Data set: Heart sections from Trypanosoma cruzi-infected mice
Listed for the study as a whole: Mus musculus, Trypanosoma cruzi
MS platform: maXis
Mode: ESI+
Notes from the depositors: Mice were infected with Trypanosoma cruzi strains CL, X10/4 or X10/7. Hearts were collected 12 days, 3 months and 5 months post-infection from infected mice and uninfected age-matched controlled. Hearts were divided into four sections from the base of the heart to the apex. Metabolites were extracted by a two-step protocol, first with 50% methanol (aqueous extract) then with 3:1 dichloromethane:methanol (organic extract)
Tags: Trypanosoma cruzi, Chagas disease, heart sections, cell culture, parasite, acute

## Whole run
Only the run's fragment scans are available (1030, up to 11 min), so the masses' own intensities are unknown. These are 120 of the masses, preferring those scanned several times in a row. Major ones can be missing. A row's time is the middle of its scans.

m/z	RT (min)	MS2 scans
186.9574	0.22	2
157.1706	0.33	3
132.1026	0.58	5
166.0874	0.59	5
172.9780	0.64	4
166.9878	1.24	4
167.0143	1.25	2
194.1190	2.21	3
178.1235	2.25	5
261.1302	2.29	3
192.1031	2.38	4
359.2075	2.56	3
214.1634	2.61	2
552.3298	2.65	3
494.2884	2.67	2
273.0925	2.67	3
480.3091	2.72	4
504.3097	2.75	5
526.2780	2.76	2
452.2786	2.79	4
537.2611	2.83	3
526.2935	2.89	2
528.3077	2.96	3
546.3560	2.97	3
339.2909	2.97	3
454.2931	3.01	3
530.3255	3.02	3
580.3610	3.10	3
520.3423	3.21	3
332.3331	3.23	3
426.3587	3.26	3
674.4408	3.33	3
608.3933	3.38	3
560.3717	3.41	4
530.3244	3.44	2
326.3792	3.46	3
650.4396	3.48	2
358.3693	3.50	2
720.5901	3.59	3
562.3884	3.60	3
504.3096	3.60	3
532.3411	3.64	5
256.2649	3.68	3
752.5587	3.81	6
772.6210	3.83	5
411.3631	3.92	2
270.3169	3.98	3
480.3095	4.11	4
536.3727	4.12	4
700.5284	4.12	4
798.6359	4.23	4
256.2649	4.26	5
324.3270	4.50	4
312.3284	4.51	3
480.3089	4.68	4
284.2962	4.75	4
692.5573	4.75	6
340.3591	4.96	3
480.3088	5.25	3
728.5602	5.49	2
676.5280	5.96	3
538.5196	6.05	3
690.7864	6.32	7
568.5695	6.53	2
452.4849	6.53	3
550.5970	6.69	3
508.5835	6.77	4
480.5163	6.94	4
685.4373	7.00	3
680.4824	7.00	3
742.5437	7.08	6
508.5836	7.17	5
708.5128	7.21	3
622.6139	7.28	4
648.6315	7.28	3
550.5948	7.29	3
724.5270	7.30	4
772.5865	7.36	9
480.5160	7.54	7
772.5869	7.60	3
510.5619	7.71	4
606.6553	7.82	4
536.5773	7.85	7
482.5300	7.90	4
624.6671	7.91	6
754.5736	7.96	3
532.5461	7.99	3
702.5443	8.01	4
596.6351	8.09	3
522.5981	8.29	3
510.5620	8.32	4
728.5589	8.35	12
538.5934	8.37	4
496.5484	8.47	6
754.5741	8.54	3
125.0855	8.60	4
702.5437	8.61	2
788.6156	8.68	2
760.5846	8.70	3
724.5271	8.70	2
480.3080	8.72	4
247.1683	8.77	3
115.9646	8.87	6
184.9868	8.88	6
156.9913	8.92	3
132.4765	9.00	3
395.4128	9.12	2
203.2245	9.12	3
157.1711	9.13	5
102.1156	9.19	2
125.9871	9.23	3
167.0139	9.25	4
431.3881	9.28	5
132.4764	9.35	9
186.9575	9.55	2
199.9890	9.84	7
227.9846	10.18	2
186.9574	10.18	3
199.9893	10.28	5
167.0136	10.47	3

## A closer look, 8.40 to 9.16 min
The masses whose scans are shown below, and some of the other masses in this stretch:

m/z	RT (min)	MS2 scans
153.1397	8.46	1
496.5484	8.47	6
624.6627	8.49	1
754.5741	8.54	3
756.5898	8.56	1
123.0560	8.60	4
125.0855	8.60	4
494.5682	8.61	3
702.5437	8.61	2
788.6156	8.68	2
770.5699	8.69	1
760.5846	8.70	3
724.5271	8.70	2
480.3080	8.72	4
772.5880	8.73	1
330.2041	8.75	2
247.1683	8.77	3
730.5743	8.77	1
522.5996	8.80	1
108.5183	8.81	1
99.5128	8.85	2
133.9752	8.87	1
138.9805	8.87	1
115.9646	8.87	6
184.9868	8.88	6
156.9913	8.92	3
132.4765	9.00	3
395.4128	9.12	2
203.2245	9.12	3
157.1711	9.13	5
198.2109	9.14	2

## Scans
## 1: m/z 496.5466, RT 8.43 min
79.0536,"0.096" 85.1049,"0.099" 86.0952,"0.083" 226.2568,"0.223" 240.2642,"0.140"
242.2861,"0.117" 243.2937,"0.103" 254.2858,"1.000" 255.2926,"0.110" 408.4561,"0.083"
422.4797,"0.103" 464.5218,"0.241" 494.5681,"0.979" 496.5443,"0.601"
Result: Ion formula probably C33H70NO+.

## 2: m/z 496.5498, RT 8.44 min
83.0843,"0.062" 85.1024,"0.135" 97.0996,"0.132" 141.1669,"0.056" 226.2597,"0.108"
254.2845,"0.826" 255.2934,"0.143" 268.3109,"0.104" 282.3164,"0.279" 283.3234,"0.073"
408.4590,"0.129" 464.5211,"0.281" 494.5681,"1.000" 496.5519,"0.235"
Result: Small ions: 85.1024 C6H13+, 83.0843 C6H11+.

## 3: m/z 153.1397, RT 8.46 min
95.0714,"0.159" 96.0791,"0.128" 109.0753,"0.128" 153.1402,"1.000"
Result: Ion formula probably C9H17N2+.

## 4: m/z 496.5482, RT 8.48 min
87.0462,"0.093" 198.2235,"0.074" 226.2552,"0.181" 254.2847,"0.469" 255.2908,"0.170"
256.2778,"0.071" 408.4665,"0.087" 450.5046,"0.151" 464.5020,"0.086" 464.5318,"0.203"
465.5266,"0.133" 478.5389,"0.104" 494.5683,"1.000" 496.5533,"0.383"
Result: Precursor loses H2O to 478.5389, C2H6O to 450.5046.

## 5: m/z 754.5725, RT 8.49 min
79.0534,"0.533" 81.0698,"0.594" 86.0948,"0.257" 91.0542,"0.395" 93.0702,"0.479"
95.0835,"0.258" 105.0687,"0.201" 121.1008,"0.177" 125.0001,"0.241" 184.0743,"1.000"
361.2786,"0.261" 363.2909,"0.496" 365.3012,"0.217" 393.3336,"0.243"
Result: Ion formula probably C43H81NO7P+. Likely class: Glycerophospholipids.
Peaks:
  m/z 363.2909 C23H39O3+
  m/z 121.1008 C9H13+
  m/z 105.0687 C8H9+
  m/z 93.0702 C7H9+
  m/z 91.0542 C7H7+
  m/z 81.0698 C6H9+
  m/z 79.0534 C6H7+

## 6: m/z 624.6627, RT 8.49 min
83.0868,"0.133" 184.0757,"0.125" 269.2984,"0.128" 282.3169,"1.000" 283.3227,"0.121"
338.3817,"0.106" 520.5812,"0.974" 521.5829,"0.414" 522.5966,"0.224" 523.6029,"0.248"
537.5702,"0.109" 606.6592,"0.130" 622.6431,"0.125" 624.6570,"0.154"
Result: Small ions: 83.0868 C6H11+.

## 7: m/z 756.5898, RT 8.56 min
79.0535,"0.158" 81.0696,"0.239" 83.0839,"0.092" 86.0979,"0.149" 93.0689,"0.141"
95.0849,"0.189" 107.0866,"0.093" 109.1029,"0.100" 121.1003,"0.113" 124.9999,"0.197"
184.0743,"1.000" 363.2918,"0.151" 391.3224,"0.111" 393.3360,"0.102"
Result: Ion formula probably C43H83NO7P+. Likely class: Glycerophospholipids.
Peaks:
  m/z 393.3360 C25H45O3+
  m/z 391.3224 C25H43O3+
  m/z 363.2918 C23H39O3+
  m/z 121.1003 C9H13+
  m/z 109.1029 C8H13+
  m/z 107.0866 C8H11+
  m/z 95.0849 C7H11+
  m/z 93.0689 C7H9+
  m/z 86.0979 C5H12N+
  m/z 81.0696 C6H9+
  m/z 79.0535 C6H7+

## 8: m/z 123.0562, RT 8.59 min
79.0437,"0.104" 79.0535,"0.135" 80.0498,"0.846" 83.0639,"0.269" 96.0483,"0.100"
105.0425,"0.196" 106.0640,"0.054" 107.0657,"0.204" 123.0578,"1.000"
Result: Precursor loses HNCO to 80.0498. Small ions: 80.0498 C5H6N+.

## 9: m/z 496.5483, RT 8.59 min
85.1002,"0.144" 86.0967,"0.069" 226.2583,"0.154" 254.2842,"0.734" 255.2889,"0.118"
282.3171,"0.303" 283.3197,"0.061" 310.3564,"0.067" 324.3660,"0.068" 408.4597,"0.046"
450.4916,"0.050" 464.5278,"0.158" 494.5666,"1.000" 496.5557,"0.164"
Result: Small ions: 86.0967 C5H12N+, 85.1002 C6H13+.

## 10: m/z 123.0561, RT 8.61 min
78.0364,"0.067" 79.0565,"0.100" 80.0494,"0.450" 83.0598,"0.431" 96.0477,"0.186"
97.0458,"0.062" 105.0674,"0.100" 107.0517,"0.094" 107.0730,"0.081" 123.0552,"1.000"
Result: [M+H]+ of C6H6N2O, probably Nicotinamide, NC(=O)c1cccnc1. Likely class: Pyridines and derivatives. This scan alone may not settle the call.
Peaks:
  m/z 123.0552 C6H7N2O+ precursor
  m/z 80.0494 C5H6N+
Possible structures for C6H6N2O [M+H]+ (probability):
  Nicotinamide, NC(=O)c1cccnc1, p=0.82
  Isonicotinamide, NC(=O)c1ccncc1, p=0.05
  something else, p=0.13

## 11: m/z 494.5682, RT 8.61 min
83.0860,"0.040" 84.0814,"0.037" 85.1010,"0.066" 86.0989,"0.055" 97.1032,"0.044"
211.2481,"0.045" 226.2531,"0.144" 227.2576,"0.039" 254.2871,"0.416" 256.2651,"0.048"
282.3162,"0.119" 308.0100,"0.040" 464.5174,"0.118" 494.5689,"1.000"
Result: Ion formula probably C34H72N+. This scan alone may not settle the call.
Peaks:
  m/z 494.5689 C34H72N+ precursor
  m/z 464.5174 C32H66N+
  m/z 282.3162 C19H40N+
  m/z 254.2871 C17H36N+
  m/z 226.2531 C15H32N+
  m/z 85.1010 C6H13+
  m/z 83.0860 C6H11+

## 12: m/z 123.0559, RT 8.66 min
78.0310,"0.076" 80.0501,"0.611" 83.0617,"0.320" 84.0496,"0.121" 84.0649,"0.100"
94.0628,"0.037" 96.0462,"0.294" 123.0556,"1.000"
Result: [M+H]+ of C6H6N2O, probably Nicotinamide, NC(=O)c1cccnc1. Likely class: Pyridines and derivatives.
Peaks:
  m/z 123.0556 C6H7N2O+ precursor
  m/z 96.0462 C5H6NO+
  m/z 80.0501 C5H6N+
Possible structures for C6H6N2O [M+H]+ (probability):
  Nicotinamide, NC(=O)c1cccnc1, p=0.83
  something else, p=0.17

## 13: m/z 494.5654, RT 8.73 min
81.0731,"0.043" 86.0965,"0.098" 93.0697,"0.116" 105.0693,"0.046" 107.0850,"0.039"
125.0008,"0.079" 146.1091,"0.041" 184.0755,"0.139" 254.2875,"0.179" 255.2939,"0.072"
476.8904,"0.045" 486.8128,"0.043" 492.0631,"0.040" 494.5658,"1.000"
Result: Small ions: 86.0965 C5H12N+.

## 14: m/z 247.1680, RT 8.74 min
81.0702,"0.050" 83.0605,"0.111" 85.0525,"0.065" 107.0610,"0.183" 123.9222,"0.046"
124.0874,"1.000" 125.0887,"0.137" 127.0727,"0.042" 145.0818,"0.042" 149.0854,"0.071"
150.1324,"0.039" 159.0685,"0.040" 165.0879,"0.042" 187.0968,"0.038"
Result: Ion formula probably C12H19N6+.
Peaks:
  m/z 165.0879 C6H9N6+
  m/z 124.0874 C6H10N3+
  m/z 107.0610 C6H7N2+
  m/z 83.0605 C4H7N2+
  m/z 81.0702 C6H9+

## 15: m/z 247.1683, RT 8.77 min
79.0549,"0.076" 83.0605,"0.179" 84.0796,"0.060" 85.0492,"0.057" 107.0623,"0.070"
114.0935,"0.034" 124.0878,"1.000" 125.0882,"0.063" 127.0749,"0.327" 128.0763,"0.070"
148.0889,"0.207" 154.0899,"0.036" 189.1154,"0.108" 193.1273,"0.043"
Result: The ion is C12H19N6+. This scan alone may not settle the call.
Peaks:
  m/z 189.1154 C10H13N4+
  m/z 124.0878 C6H10N3+
  m/z 84.0796 C5H10N+
  m/z 83.0605 C4H7N2+
  m/z 79.0549 C6H7+

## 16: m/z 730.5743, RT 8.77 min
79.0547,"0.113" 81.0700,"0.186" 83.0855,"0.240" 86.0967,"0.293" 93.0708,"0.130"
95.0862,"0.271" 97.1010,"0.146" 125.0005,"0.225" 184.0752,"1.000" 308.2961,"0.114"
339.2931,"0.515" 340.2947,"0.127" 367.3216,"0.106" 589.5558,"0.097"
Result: The ion is C41H81NO7P+.
Peaks:
  m/z 589.5558 C39H73O3+
  m/z 367.3216 C23H43O3+
  m/z 308.2961 C20H38NO+
  m/z 97.1010 C7H13+
  m/z 95.0862 C7H11+
  m/z 93.0708 C7H9+
  m/z 86.0967 C5H12N+
  m/z 83.0855 C6H11+
  m/z 81.0700 C6H9+
  m/z 79.0547 C6H7+

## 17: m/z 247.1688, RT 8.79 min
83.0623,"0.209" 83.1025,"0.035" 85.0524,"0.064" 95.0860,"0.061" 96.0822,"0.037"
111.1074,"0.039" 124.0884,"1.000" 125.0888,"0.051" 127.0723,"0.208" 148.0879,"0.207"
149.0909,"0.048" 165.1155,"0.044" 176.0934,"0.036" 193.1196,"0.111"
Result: Ion formula probably C16H23O2+.
Peaks:
  m/z 95.0860 C7H11+

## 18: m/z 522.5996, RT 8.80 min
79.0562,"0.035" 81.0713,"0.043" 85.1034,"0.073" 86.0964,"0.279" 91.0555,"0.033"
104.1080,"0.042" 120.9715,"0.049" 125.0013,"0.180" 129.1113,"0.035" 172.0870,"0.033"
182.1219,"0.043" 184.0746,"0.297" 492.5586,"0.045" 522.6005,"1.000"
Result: Small ions: 104.1080 C5H14NO+, 91.0555 C7H7+, 86.0964 C5H12N+, 81.0713 C6H9+.

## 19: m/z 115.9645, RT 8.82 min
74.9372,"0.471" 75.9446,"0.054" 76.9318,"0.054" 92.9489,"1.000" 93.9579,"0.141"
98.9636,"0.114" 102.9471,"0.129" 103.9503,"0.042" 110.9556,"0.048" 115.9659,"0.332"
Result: Likely inorganic or metal-containing ion.

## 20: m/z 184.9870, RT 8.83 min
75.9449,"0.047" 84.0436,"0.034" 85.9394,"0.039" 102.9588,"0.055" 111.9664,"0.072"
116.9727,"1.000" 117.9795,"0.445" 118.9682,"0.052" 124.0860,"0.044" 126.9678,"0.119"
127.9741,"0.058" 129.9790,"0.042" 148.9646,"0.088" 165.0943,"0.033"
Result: Likely inorganic or metal-containing ion.

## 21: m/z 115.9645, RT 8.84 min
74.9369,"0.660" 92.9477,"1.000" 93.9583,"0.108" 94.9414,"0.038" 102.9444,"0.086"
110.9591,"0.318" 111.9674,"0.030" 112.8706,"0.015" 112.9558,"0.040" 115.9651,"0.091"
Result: Likely inorganic or metal-containing ion.

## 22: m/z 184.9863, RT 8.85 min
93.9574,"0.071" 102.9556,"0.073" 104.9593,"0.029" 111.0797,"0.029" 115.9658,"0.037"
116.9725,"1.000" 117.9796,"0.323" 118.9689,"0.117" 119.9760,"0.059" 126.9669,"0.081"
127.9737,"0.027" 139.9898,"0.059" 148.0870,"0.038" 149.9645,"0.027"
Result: Likely inorganic or metal-containing ion.

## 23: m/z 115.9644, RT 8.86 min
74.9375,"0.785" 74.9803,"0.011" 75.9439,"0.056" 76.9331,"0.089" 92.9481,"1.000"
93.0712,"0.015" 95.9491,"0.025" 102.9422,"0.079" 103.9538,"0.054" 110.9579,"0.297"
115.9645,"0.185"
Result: Likely inorganic or metal-containing ion.

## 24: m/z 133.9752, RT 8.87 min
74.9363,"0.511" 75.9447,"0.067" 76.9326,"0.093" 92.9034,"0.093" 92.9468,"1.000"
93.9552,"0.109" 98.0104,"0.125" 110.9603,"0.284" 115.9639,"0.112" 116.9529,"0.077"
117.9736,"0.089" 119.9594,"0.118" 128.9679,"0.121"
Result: Likely inorganic or metal-containing ion.

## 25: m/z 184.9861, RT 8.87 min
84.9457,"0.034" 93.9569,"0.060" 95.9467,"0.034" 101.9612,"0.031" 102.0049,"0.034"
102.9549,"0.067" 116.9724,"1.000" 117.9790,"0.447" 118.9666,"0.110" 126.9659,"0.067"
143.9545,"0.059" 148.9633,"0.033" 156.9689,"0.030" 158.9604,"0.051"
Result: Likely inorganic or metal-containing ion.

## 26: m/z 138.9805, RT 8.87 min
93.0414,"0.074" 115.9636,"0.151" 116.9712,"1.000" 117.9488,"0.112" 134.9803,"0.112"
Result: Likely inorganic or metal-containing ion. This scan alone may not settle the call.

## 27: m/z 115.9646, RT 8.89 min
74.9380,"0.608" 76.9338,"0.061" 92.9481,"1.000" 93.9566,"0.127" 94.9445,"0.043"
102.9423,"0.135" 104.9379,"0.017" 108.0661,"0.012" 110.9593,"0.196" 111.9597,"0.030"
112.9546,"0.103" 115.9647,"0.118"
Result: Likely inorganic or metal-containing ion.

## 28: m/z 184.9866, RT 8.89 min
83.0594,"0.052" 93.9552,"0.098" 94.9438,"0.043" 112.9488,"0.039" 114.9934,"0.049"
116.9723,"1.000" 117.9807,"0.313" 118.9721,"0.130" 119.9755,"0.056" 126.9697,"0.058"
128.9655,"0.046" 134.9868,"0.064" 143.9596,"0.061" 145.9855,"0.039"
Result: Likely inorganic or metal-containing ion. This scan alone may not settle the call.

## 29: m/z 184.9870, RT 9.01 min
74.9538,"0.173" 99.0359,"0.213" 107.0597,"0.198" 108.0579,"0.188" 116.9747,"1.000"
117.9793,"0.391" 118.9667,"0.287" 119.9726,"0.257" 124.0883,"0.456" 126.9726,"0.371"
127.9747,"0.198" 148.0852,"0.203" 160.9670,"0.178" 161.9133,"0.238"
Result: Likely inorganic or metal-containing ion. This scan alone may not settle the call.

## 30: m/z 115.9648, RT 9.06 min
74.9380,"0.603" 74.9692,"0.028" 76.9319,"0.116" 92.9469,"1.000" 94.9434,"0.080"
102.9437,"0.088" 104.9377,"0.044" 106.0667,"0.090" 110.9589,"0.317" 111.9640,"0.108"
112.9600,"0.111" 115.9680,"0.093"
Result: Likely inorganic or metal-containing ion.

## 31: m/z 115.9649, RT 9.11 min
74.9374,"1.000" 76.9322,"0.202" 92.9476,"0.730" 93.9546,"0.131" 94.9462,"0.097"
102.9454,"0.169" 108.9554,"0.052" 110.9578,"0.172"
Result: Likely inorganic or metal-containing ion.

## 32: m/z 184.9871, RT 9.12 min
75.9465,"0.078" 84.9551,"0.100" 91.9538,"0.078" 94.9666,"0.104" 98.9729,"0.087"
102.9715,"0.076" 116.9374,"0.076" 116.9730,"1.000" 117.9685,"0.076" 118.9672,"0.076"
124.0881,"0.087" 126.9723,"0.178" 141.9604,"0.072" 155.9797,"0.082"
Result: Likely inorganic or metal-containing ion. This scan alone may not settle the call.

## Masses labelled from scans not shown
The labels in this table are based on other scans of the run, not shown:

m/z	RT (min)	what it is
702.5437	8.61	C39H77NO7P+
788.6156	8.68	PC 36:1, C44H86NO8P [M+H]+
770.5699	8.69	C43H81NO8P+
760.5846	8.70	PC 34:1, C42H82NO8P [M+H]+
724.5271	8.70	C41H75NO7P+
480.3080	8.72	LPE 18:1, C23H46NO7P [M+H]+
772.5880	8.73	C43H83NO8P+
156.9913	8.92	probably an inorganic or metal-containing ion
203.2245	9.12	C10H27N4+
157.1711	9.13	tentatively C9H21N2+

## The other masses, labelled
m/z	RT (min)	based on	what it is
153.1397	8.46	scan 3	tentatively C9H17N2+
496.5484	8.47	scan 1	tentatively C33H70NO+
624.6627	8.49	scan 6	not assigned
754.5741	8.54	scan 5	tentatively C43H81NO7P+
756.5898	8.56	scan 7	tentatively C43H83NO7P+
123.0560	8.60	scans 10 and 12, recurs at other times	likely Nicotinamide, C6H6N2O [M+H]+ (perhaps background, or a peak's tail)
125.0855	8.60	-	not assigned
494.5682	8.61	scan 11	tentatively C34H72N+
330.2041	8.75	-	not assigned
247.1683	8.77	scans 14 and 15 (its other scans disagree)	tentatively C12H19N6+
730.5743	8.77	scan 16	C41H81NO7P+
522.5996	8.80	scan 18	not assigned
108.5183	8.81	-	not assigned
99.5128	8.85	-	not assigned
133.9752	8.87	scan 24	probably an inorganic or metal-containing ion
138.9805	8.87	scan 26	probably an inorganic or metal-containing ion
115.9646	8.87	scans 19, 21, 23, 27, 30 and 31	probably an inorganic or metal-containing ion
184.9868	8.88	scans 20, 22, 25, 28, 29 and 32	probably an inorganic or metal-containing ion
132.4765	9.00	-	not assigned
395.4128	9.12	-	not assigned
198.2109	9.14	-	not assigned